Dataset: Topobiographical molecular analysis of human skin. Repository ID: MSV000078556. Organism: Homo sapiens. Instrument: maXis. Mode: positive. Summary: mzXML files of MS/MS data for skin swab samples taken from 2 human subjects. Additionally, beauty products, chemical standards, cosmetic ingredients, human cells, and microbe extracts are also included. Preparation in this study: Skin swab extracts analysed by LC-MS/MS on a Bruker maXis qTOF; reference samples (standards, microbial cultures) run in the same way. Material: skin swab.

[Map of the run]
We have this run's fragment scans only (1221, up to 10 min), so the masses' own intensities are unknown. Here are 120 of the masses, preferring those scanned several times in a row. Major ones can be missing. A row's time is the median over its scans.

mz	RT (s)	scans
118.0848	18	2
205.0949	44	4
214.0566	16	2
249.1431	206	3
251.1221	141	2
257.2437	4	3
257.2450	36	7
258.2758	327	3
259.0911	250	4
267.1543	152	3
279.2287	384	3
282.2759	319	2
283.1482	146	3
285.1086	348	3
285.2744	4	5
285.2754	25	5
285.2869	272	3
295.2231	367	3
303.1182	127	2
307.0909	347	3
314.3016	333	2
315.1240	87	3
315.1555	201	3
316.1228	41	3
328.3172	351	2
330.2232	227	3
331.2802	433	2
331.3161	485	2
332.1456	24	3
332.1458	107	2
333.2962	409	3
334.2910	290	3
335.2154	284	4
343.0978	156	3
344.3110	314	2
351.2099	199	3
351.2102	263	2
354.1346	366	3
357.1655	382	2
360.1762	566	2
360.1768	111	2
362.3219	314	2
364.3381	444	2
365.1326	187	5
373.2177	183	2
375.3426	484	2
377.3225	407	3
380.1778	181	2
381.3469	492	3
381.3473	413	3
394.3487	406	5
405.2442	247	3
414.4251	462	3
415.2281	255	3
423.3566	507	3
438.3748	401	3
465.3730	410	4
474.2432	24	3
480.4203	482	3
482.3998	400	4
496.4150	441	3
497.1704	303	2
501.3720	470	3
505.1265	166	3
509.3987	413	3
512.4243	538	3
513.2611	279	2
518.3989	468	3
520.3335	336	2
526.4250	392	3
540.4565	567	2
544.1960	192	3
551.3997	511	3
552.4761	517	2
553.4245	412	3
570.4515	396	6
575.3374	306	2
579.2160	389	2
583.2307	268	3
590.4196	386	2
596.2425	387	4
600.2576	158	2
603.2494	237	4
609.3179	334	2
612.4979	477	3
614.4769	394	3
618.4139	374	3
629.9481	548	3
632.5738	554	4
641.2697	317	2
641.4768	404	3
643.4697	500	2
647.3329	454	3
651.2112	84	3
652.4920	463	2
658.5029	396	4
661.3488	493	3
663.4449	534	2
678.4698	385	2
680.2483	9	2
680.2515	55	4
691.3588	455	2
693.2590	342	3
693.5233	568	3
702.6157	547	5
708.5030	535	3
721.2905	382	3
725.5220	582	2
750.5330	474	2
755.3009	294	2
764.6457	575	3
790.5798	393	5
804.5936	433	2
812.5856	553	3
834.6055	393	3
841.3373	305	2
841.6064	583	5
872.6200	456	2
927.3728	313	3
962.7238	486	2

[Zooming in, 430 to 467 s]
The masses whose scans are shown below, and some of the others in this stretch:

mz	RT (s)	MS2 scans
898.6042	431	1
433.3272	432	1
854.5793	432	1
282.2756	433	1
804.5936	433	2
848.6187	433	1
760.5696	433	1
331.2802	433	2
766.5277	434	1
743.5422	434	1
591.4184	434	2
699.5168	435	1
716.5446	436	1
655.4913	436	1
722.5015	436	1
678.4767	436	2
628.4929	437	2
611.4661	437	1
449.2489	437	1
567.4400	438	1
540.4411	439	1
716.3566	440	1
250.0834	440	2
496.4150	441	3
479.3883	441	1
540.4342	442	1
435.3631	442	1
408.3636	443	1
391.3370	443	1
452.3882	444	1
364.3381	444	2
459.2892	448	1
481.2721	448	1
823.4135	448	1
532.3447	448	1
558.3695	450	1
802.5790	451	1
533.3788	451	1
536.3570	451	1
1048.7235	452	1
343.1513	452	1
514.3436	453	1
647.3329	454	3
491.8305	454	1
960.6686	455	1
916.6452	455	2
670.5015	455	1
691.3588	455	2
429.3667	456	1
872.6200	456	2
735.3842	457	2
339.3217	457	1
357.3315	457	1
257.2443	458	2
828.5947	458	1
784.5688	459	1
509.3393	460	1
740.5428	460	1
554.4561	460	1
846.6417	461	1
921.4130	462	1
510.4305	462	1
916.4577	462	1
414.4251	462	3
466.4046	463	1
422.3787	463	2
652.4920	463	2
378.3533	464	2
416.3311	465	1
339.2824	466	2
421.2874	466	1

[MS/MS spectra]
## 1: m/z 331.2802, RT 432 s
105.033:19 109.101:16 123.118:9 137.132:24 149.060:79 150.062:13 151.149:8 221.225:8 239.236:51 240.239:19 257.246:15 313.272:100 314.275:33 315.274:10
Likely formula C19H38O4 ([M+H]+, ion C19H39O4+). This scan alone may not settle the call.
Peaks: 109.101 = C8H13+ | 123.118 = C9H15+ | 137.132 = C10H17+ | 221.225 = C16H29+ | 239.236 = C16H31O+ (C3H8O3 lost) | 257.246 = C16H33O2+ (C3H6O2 lost) | 313.272 = C19H37O3+ (H2O lost)

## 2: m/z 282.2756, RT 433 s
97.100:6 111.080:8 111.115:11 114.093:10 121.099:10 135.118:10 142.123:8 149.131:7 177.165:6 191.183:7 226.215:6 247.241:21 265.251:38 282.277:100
A weak lead: FA 18:1 amide, C18H35NO, [M+H]+.
Peaks: 97.100 = C7H13+ | 111.080 = C7H11O+ | 111.115 = C8H15+ | 121.099 = C9H13+ | 135.118 = C10H15+ | 142.123 = C8H16NO+ | 149.131 = C11H17+ | 226.215 = C14H28NO+ (C4H8 lost) | 247.241 = C18H31+ (H2O + NH3 lost) | 265.251 = C18H33O+ (NH3 lost) | 282.277 = C18H36NO+ (precursor)

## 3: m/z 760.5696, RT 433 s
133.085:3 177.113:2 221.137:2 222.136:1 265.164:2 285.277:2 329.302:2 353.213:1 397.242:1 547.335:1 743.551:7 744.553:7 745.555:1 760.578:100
[M+NH4]+ of C38H78O13; a weak lead is CCCCCCCCCCCCCCOCCOCCOCCOCCOCCOCCOCCOCCOCCOCCOCCOCCO or something close to it.
Peaks: 133.085 = C6H13O3+ | 177.113 = C8H17O4+ | 221.137 = C10H21O5+ | 265.164 = C12H25O6+ | 285.277 = C18H37O2+ | 329.302 = C20H41O3+ | 397.242 = C18H37O9+ | 547.335 = C24H51O13+ | 743.551 = C38H79O13+ (NH3 lost) | 760.578 = C38H82NO13+ (precursor)

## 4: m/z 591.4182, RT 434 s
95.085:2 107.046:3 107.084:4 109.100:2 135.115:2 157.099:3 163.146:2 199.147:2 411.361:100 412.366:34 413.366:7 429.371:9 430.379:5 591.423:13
[M+H]+ of C35H58O7; a weak lead is CCC(CCC(C)C1CCC2C3C(=O)C=C4CC(OC5OC(CO)C(O)C(O)C5O)CCC4(C)C3CCC12C)C(C)C or something close to it. Likely class: Steroids and steroid derivatives.
Peaks: 411.361 = C29H47O+ | 429.371 = C29H49O2+ | 591.423 = C35H59O7+ (precursor)

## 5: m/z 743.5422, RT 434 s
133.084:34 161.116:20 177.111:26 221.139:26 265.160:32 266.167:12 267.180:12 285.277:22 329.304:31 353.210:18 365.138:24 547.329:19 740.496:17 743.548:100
Appears at about the same time as scan 3, and the two masses fit one molecule, C38H78O13, as [M+NH4]+ there and [M+H]+ here. So this ion is probably C38H79O13+.
Peaks: 133.084 = C6H13O3+ | 161.116 = C8H17O3+ | 177.111 = C8H17O4+ | 221.139 = C10H21O5+ | 265.160 = C19H21O+ | 267.180 = C12H27O6+ | 285.277 = C18H37O2+ | 329.304 = C20H41O3+ | 353.210 = C23H29O3+ | 547.329 = C24H51O13+ | 743.548 = C38H79O13+ (precursor)

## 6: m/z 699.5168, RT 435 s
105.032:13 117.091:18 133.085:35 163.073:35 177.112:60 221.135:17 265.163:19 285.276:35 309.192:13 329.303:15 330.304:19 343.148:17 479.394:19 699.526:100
Best ion formula, uncertain: C36H75O12+. This ion alone may not settle the call.
Peaks: 105.032 = C7H5O+ | 117.091 = C6H13O2+ | 133.085 = C6H13O3+ | 163.073 = C10H11O2+ | 177.112 = C8H17O4+ | 221.135 = C10H21O5+ | 265.163 = C12H25O6+ | 285.276 = C18H37O2+ | 309.192 = C14H29O7+ | 329.303 = C20H41O3+ | 479.394 = C26H55O7+ | 699.526 = C36H75O12+ (precursor)

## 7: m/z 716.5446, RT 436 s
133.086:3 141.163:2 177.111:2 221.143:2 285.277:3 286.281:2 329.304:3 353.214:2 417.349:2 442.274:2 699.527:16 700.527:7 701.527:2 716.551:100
Best ion formula, uncertain: C36H78NO12+. This scan alone may not settle the call.
Structure candidates for C36H74O12 [M+NH4]+, most likely first: CCCCCCCCCCCCCCOCCOCCOCCOCCOCCOCCOCCOCCOCCOCCOCCO (0.20) | not listed (0.80)
Peaks: 133.086 = C6H13O3+ | 141.163 = C10H21+ | 177.111 = C8H17O4+ | 285.277 = C18H37O2+ | 329.304 = C20H41O3+ | 353.214 = C16H33O8+ | 699.527 = C36H75O12+ (NH3 lost) | 716.551 = C36H78NO12+ (precursor)

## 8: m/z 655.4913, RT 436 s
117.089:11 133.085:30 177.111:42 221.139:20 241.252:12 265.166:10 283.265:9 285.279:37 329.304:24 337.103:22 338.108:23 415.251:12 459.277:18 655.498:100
Best ion formula, uncertain: C34H71O11+. This scan alone may not settle the call.
Structure candidates for C34H70O11 [M+H]+, most likely first: CCCCCCCCCCCCCCOCCOCCOCCOCCOCCOCCOCCOCCOCCOCCO (0.20) | not listed (0.80)
Peaks: 117.089 = C6H13O2+ | 133.085 = C6H13O3+ | 177.111 = C8H17O4+ | 221.139 = C10H21O5+ | 241.252 = C16H33O+ | 265.166 = C12H25O6+ | 283.265 = C18H35O2+ | 285.279 = C18H37O2+ | 329.304 = C20H41O3+ | 415.251 = C18H39O10+ | 459.277 = C20H43O11+ | 655.498 = C34H71O11+ (precursor)

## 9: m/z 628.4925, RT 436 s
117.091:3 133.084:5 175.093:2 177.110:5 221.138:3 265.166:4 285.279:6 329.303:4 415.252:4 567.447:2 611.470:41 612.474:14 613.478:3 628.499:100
Likely formula C32H66O10 ([M+NH4]+, ion C32H70NO10+). Likely class: Organooxygen compounds.
Structure candidates for C32H66O10 [M+NH4]+, most likely first: CCCCCCCCCCCCCCOCCOCCOCCOCCOCCOCCOCCOCCOCCO (0.53) | not listed (0.47)
Peaks: 117.091 = C6H13O2+ | 133.084 = C6H13O3+ | 177.110 = C8H17O4+ | 221.138 = C10H21O5+ | 285.279 = C18H37O2+ | 329.303 = C20H41O3+ | 415.252 = C18H39O10+ | 567.447 = C30H63O9+ (C2H7NO lost) | 611.470 = C32H67O10+ (NH3 lost) | 628.499 = C32H70NO10+ (precursor)

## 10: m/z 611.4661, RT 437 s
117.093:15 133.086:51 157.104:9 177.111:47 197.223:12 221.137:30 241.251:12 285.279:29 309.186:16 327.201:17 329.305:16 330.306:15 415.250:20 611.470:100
Comes out with scan 9, and together they fit one molecule, C32H66O10, as [M+NH4]+ there and [M+H]+ here. The ion is then C32H67O10+.
Structure candidates for C32H66O10 [M+H]+, most likely first: CCCCCCCCCCCCCCOCCOCCOCCOCCOCCOCCOCCOCCOCCO (0.24) | CCCCCCCCCCCCOCCCCOCCOCCOCCOCCOCCOCCOCCOCCO (0.07) | CC(C)(C)OCCCCCCCCCCCCOCCOCCOCCOCCOCCOCCOCCOCCO (0.05) | CCCCCCCCCCCCOCCC(C)OCCOCCOCCOCCOCCOCCOCCOCCO (0.03) | not listed (0.61)
Peaks: 133.086 = C6H13O3+ | 177.111 = C8H17O4+ | 221.137 = C10H21O5+ | 241.251 = C16H33O+ | 285.279 = C18H37O2+ | 327.201 = C14H31O8+ | 329.305 = C20H41O3+ | 415.250 = C18H39O10+ | 611.470 = C32H67O10+ (precursor)

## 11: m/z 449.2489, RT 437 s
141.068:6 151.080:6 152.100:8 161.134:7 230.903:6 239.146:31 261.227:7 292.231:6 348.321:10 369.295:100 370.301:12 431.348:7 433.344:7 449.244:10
Likely formula C20H42O7S ([M+Na]+, ion C20H42NaO7S+). Likely class: Organic sulfuric acids and derivatives. This scan alone may not settle the call.
Peaks: 151.080 = C6H15O2S+ | 161.134 = C9H21S+ | 369.295 = C20H42NaO4+ (SO3 lost)

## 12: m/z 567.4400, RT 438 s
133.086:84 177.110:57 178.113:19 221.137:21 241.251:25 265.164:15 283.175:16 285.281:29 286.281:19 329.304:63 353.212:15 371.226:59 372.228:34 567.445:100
Best ion formula, uncertain: C30H63O9+. This scan alone may not settle the call.
Structure candidates for C30H62O9 [M+H]+, most likely first: CCCCCCCCCCCCCCOCCOCCOCCOCCOCCOCCOCCOCCO (0.21) | CC(C)(C)OCCCCCCCCCCCCOCCOCCOCCOCCOCCOCCOCCO (0.04) | not listed (0.75)
Peaks: 133.086 = C6H13O3+ | 177.110 = C8H17O4+ | 221.137 = C10H21O5+ | 241.251 = C16H33O+ | 265.164 = C12H25O6+ | 283.175 = C12H27O7+ | 329.304 = C20H41O3+ | 353.212 = C16H33O8+ | 371.226 = C16H35O9+ | 567.445 = C30H63O9+ (precursor)

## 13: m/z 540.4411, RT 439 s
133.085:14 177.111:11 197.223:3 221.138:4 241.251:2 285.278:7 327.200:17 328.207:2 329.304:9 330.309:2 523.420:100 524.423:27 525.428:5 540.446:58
[M+NH4]+ of C28H58O8; a weak lead is CCCCCCCCCCCCCCOCCOCCOCCOCCOCCOCCOCCO or something close to it. Likely class: Organooxygen compounds.
Peaks: 285.278 = C18H37O2+ | 327.200 = C14H31O8+ | 523.420 = C28H59O8+ (NH3 lost) | 540.446 = C28H62NO8+ (precursor)

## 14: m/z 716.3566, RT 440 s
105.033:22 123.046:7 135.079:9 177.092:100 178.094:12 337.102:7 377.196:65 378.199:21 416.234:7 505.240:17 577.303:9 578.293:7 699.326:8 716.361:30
Best ion formula, uncertain: C38H54NO12+. This ion alone may not settle the call.
Peaks: 105.033 = C7H5O+ | 135.079 = C9H11O+ | 177.092 = C11H13O2+ | 377.196 = C21H29O6+ | 505.240 = C27H37O9+ | 577.303 = C31H45O10+ | 578.293 = C30H44NO10+ | 699.326 = C38H51O12+ (NH3 lost) | 716.361 = C38H54NO12+ (precursor)

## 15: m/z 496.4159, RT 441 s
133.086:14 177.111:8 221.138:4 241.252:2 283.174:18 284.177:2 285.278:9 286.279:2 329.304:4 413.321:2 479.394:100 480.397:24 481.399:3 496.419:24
[M+NH4]+ of C26H54O7; a weak lead is 3,6,9,12,15,18-Hexaoxadotriacontan-1-ol, CCCCCCCCCCCCCCOCCOCCOCCOCCOCCOCCO or something close to it. Likely class: Organooxygen compounds.
Peaks: 283.174 = C12H27O7+ | 479.394 = C26H55O7+ (NH3 lost) | 496.419 = C26H58NO7+ (precursor)

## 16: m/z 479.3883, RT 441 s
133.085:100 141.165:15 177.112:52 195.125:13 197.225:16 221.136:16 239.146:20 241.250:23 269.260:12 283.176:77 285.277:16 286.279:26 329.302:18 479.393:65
Appears at about the same time as scan 15, and together they fit one molecule, C26H54O7, as [M+NH4]+ there and [M+H]+ here. The ion is then C26H55O7+.
Structure candidates for C26H54O7 [M+H]+, most likely first: 3,6,9,12,15,18-Hexaoxadotriacontan-1-ol, CCCCCCCCCCCCCCOCCOCCOCCOCCOCCOCCO (0.24) | CC(C)(C)OCCCCCCCCCCCCOCCOCCOCCOCCOCCO (0.07) | CCCCCCCCCCCCCCC(O)COCCOCCOCCOCCOCCO (0.03) | CCCCCCCCCCCCCCOCOCCCOCCOCCOCCOCCO (0.03) | not listed (0.63)
Peaks: 141.165 = C10H21+ | 197.225 = C14H29+ | 239.146 = C10H23O6+ | 241.250 = C16H33O+ | 283.176 = C12H27O7+ | 285.277 = C18H37O2+ | 329.302 = C20H41O3+ | 479.393 = C26H55O7+ (precursor)

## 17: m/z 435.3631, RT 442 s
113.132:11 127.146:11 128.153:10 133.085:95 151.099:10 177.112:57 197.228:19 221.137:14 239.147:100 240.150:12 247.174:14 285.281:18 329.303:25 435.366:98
Best ion formula, uncertain: C24H51O6+. This scan alone may not settle the call.
Structure candidates for C24H50O6 [M+H]+, most likely first: CCCCCCCCCCCCCCOCCOCCOCCOCCOCCO (0.27) | CCCCCCCCOCCOCCOCCOCCOCCOCCCCCC (0.04) | CCCCCCCOCCOCCOCCOCCOCCOCCCCCCC (0.03) | not listed (0.66)
Peaks: 113.132 = C8H17+ | 127.146 = C9H19+ | 239.147 = C10H23O6+ | 329.303 = C20H41O3+ | 435.366 = C24H51O6+ (precursor)

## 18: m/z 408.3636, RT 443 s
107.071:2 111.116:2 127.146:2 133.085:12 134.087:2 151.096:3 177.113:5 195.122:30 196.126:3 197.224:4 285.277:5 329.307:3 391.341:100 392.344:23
[M+NH4]+ of C22H46O5; a weak lead is 2-[2-[2-(2-tetradecoxyethoxy)ethoxy]ethoxy]ethanol, CCCCCCCCCCCCCCOCCOCCOCCOCCO or something close to it.
Peaks: 195.122 = C8H19O5+ | 391.341 = C22H47O5+ (NH3 lost)

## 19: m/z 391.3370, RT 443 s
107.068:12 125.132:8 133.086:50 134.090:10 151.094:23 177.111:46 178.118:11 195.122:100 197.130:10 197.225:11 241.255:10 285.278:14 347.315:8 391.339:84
Elutes with scan 18, and together they fit one molecule, C22H46O5, as [M+NH4]+ there and [M+H]+ here. That would make the ion C22H47O5+.
Structure candidates for C22H46O5 [M+H]+, most likely first: 2-[2-[2-(2-tetradecoxyethoxy)ethoxy]ethoxy]ethanol, CCCCCCCCCCCCCCOCCOCCOCCOCCO (0.33) | not listed (0.67)
Peaks: 107.068 = C4H11O3+ | 125.132 = C9H17+ | 151.094 = C6H15O4+ | 195.122 = C8H19O5+ | 197.225 = C14H29+ | 285.278 = C18H37O2+ | 347.315 = C20H43O4+ (C2H4O lost) | 391.339 = C22H47O5+ (precursor)

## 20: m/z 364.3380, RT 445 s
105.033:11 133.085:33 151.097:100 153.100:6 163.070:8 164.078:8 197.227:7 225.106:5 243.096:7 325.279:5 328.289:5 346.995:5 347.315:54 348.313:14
[M+NH4]+ of C20H42O4; a weak lead is 2-[2-(2-tetradecoxyethoxy)ethoxy]ethanol, CCCCCCCCCCCCCCOCCOCCOCCO or something close to it. Likely class: Organooxygen compounds. This scan alone may not settle the call.
Peaks: 151.097 = C6H15O4+ | 197.227 = C14H29+ | 347.315 = C20H43O4+ (NH3 lost)

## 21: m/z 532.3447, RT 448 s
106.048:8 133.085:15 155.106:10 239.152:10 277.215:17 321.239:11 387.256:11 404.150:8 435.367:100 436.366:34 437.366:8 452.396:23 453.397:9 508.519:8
Best ion formula, uncertain: C24H54NO9S+. This scan alone may not settle the call.
Structure candidates for C24H50O9S [M+NH4]+, most likely first: CCCCCCCCCCCCCCOCCOCCOCCOCCOCCOS(=O)(=O)O (0.33) | not listed (0.67)
Peaks: 133.085 = C6H13O3+ | 155.106 = C9H15O2+ | 387.256 = C21H39O4S+ | 435.367 = C24H51O6+ (H3NO3S lost)

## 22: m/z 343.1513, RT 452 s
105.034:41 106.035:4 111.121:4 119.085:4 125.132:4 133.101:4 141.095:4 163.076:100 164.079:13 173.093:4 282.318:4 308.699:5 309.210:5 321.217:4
Tentatively Di(propylene glycol) dibenzoate, CC(COCC(C)OC(=O)c1ccccc1)OC(=O)c1ccccc1 (C20H22O5, [M+H]+). Likely class: Benzene and substituted derivatives. This scan alone may not settle the call.
Structure candidates for C20H22O5 [M+H]+, most likely first: Di(propylene glycol) dibenzoate, CC(COCC(C)OC(=O)c1ccccc1)OC(=O)c1ccccc1 (0.60) | 2-(2-benzoyloxypropoxy)propyl benzoate, CC(COC(=O)c1ccccc1)OCC(C)OC(=O)c1ccccc1 (0.07) | 3-(3-benzoyloxypropoxy)propyl benzoate, O=C(OCCCOCCCOC(=O)c1ccccc1)c1ccccc1 (0.06) | 2-(1-benzoyloxypropan-2-yloxy)propyl benzoate, CC(COC(=O)c1ccccc1)OC(C)COC(=O)c1ccccc1 (0.06) | not listed (0.21)
Peaks: 105.034 = C7H5O+ | 119.085 = C9H11+ | 125.132 = C9H17+ | 163.076 = C10H11O2+ | 173.093 = C12H13O+

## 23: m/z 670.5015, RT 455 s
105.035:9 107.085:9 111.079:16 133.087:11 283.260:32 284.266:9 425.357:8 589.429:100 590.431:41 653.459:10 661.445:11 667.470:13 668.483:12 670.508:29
Likely formula C34H68O11 ([M+NH4]+, ion C34H72NO11+). This scan alone may not settle the call.
Structure candidates for C34H68O11 [M+NH4]+, most likely first: CCCCCCCCCCCCCCCC(=O)OCCOCCOCCOCCOCCOCCOCCOCCOCCO (0.49) | not listed (0.51)
Peaks: 107.085 = C8H11+ | 111.079 = C7H11O+ | 283.260 = C18H35O2+ | 589.429 = C32H61O9+ | 670.508 = C34H72NO11+ (precursor)

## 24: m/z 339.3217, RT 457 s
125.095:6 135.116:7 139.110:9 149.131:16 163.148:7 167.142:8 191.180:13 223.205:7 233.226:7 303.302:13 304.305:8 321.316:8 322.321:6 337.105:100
Best ion formula, uncertain: C22H43O2+. This scan alone may not settle the call. Much of the strong signal is not assigned to this ion.

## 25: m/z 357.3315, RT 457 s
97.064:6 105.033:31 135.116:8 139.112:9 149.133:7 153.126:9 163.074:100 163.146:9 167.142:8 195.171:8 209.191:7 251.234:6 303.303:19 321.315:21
Likely formula C22H44O3 ([M+H]+, ion C22H45O3+).

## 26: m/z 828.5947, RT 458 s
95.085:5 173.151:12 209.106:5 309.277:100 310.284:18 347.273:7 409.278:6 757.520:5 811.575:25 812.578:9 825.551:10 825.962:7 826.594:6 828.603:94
Likely formula C42H82O14 ([M+NH4]+, ion C42H86NO14+). This scan alone may not settle the call.
Structure candidates for C42H82O14 [M+NH4]+, most likely first: CCCCCCCCC=CCCCCCCCC(=O)OCCOCCOCCOCCOCCOCCOCCOCCOCCOCCOCCOCCO (0.41) | CCCCCCCCC=CCCCCCCCC(=O)C(O)COCCOCCOCCOCCOCCOCCOCCOCCOCCOCCOCCO (0.03) | not listed (0.56)
Peaks: 95.085 = C7H11+ | 173.151 = C10H21O2+ | 309.277 = C20H37O2+ | 347.273 = C26H35+ | 409.278 = C20H41O8+ | 757.520 = C38H77O14+ (C4H9N lost) | 811.575 = C42H83O14+ (NH3 lost) | 828.603 = C42H86NO14+ (precursor)

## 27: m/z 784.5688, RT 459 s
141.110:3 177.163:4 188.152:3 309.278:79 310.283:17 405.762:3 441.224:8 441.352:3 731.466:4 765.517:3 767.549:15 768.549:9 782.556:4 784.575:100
Best ion formula, uncertain: C40H82NO13+. This scan alone may not settle the call.
Structure candidates for C40H78O13 [M+NH4]+, most likely first: CCCCCCCCC=CCCCCCCCC(=O)OCCOCCOCCOCCOCCOCCOCCOCCOCCOCCOCCO (in silico) (0.13) | not listed (0.87)
Peaks: 177.163 = C13H21+ | 309.278 = C20H37O2+ | 767.549 = C40H79O13+ (NH3 lost) | 768.549 = C39H78NO13+ (CH4 lost) | 784.575 = C40H82NO13+ (precursor)

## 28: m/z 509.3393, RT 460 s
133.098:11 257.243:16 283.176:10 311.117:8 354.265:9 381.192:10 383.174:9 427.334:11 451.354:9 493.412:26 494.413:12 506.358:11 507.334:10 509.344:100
Best ion formula, uncertain: C27H50NaO7+. This ion alone may not settle the call.

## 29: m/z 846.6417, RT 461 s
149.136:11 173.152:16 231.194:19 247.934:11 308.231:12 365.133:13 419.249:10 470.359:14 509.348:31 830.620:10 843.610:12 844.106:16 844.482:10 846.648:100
Best ion formula, uncertain: C43H92NO14+. This scan alone may not settle the call.

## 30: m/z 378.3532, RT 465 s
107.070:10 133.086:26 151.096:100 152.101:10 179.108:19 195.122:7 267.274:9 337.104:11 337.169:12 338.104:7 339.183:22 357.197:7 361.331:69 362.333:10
Likely formula C21H44O4 ([M+NH4]+, ion C21H48NO4+). This scan alone may not settle the call.
Structure candidates for C21H44O4 [M+NH4]+, most likely first: 2-[2-(2-pentadecoxyethoxy)ethoxy]ethanol, CCCCCCCCCCCCCCCOCCOCCOCCO (0.17) | CC(C)CCCCCCCCCCCCOCCOCCOCCO (in silico) (0.03) | not listed (0.80)
Peaks: 107.070 = C4H11O3+ | 151.096 = C6H15O4+ | 361.331 = C21H45O4+ (NH3 lost)

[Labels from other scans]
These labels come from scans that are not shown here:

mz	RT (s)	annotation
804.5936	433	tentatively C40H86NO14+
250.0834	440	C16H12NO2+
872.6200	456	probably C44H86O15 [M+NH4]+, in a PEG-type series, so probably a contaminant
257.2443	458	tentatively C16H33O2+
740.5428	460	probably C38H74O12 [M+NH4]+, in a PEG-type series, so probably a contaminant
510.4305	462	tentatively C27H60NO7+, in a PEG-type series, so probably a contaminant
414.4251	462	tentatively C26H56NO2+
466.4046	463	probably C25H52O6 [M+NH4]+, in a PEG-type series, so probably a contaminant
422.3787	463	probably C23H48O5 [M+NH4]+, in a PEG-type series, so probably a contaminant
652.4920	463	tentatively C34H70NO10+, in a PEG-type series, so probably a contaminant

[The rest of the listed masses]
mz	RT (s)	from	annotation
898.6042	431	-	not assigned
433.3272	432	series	likely an ethoxylated polymer, in a series 44.026 Da apart in neutral mass
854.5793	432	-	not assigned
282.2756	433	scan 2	tentatively FA 18:1 amide, C18H35NO [M+H]+, usually a lab contaminant
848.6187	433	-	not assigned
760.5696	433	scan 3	tentatively CCCCCCCCCCCCCCOCCOCCOCCOCCOCCOCCOCCOCCOCCOCCOCCOCCO or an isomer, C38H78O13 [M+NH4]+, usually a lab contaminant
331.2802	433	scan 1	probably C19H38O4 [M+H]+
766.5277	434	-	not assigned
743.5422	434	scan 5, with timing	probably [M+H]+ of the molecule that gives 760.5696 (C38H78O13), usually a lab contaminant
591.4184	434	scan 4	tentatively CCC(CCC(C)C1CCC2C3C(=O)C=C4CC(OC5OC(CO)C(O)C(O)C5O)CCC4(C)C3CCC12C)C(C)C or an isomer, C35H58O7 [M+H]+
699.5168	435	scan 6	tentatively C36H75O12+
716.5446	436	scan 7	tentatively C36H78NO12+
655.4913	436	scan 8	tentatively C34H71O11+
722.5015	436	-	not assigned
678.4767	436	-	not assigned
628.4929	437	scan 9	probably C32H66O10 [M+NH4]+
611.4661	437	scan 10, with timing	probably [M+H]+ of the molecule that gives 628.4929 (C32H66O10)
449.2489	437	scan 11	probably C20H42O7S [M+Na]+
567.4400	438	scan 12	tentatively C30H63O9+
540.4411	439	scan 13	tentatively CCCCCCCCCCCCCCOCCOCCOCCOCCOCCOCCOCCO or an isomer, C28H58O8 [M+NH4]+, usually a lab contaminant
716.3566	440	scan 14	tentatively C38H54NO12+
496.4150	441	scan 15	tentatively 3,6,9,12,15,18-Hexaoxadotriacontan-1-ol or an isomer, C26H54O7 [M+NH4]+, usually a lab contaminant
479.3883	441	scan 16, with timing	probably [M+H]+ of the molecule that gives 496.4150 (tentatively 3,6,9,12,15,18-Hexaoxadotriacontan-1-ol or an isomer), usually a lab contaminant
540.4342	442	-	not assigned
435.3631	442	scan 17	tentatively C24H51O6+
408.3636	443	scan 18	tentatively 2-[2-[2-(2-tetradecoxyethoxy)ethoxy]ethoxy]ethanol or an isomer, C22H46O5 [M+NH4]+, usually a lab contaminant
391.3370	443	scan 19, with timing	probably [M+H]+ of the molecule that gives 408.3636 (C22H46O5), usually a lab contaminant
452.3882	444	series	likely an ethoxylated polymer, in a series 44.026 Da apart in neutral mass
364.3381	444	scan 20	tentatively 2-[2-(2-tetradecoxyethoxy)ethoxy]ethanol or an isomer, C20H42O4 [M+NH4]+, usually a lab contaminant
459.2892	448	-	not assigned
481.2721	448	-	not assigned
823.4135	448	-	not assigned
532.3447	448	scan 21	tentatively C24H54NO9S+
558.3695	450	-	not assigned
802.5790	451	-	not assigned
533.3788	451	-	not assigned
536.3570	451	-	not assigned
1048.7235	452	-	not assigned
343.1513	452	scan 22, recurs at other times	tentatively Di(propylene glycol) dibenzoate, C20H22O5 [M+H]+, usually a lab contaminant (perhaps background, or a peak's tail)
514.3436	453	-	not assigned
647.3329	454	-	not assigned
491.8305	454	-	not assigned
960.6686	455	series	likely an ethoxylated polymer, in a series 44.026 Da apart in neutral mass
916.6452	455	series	likely an ethoxylated polymer, in a series 44.026 Da apart in neutral mass
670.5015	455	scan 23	probably C34H68O11 [M+NH4]+
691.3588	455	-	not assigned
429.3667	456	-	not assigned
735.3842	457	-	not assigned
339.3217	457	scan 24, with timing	probably [M+H-H2O]+ of the molecule that gives 357.3315 (C22H44O3)
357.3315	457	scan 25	probably C22H44O3 [M+H]+
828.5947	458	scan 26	probably C42H82O14 [M+NH4]+, in a PEG-type series, so probably a contaminant
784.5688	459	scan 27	tentatively C40H82NO13+, in a PEG-type series, so probably a contaminant
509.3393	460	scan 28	tentatively C27H50NaO7+
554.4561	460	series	likely an ethoxylated polymer, in a series 44.026 Da apart in neutral mass
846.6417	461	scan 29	tentatively C43H92NO14+
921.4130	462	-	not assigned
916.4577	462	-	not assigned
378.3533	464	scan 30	probably C21H44O4 [M+NH4]+, in a PEG-type series, so probably a contaminant
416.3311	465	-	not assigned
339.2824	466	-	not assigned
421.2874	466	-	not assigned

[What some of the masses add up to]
- At 433 s, 2 masses probably come from one molecule, tentatively CCCCCCCCCCCCCCOCCOCCOCCOCCOCCOCCOCCOCCOCCOCCOCCOCCO or an isomer (C38H78O13), usually a lab contaminant: 760.5696 [M+NH4]+ and 743.5422 [M+H]+.
- At 437 s, 2 masses probably come from one molecule, C32H66O10: 628.4929 [M+NH4]+ and 611.4661 [M+H]+.
- At 441 s, 2 masses probably come from one molecule, tentatively 3,6,9,12,15,18-Hexaoxadotriacontan-1-ol or an isomer (C26H54O7), usually a lab contaminant: 496.4150 [M+NH4]+ and 479.3883 [M+H]+.
- At 443 s, 2 masses probably come from one molecule, tentatively 2-[2-[2-(2-tetradecoxyethoxy)ethoxy]ethoxy]ethanol or an isomer (C22H46O5), usually a lab contaminant: 408.3636 [M+NH4]+ and 391.3370 [M+H]+.
- At 457 s, 2 masses probably come from one molecule, C22H44O3: 357.3315 [M+H]+ and 339.3217 [M+H-H2O]+.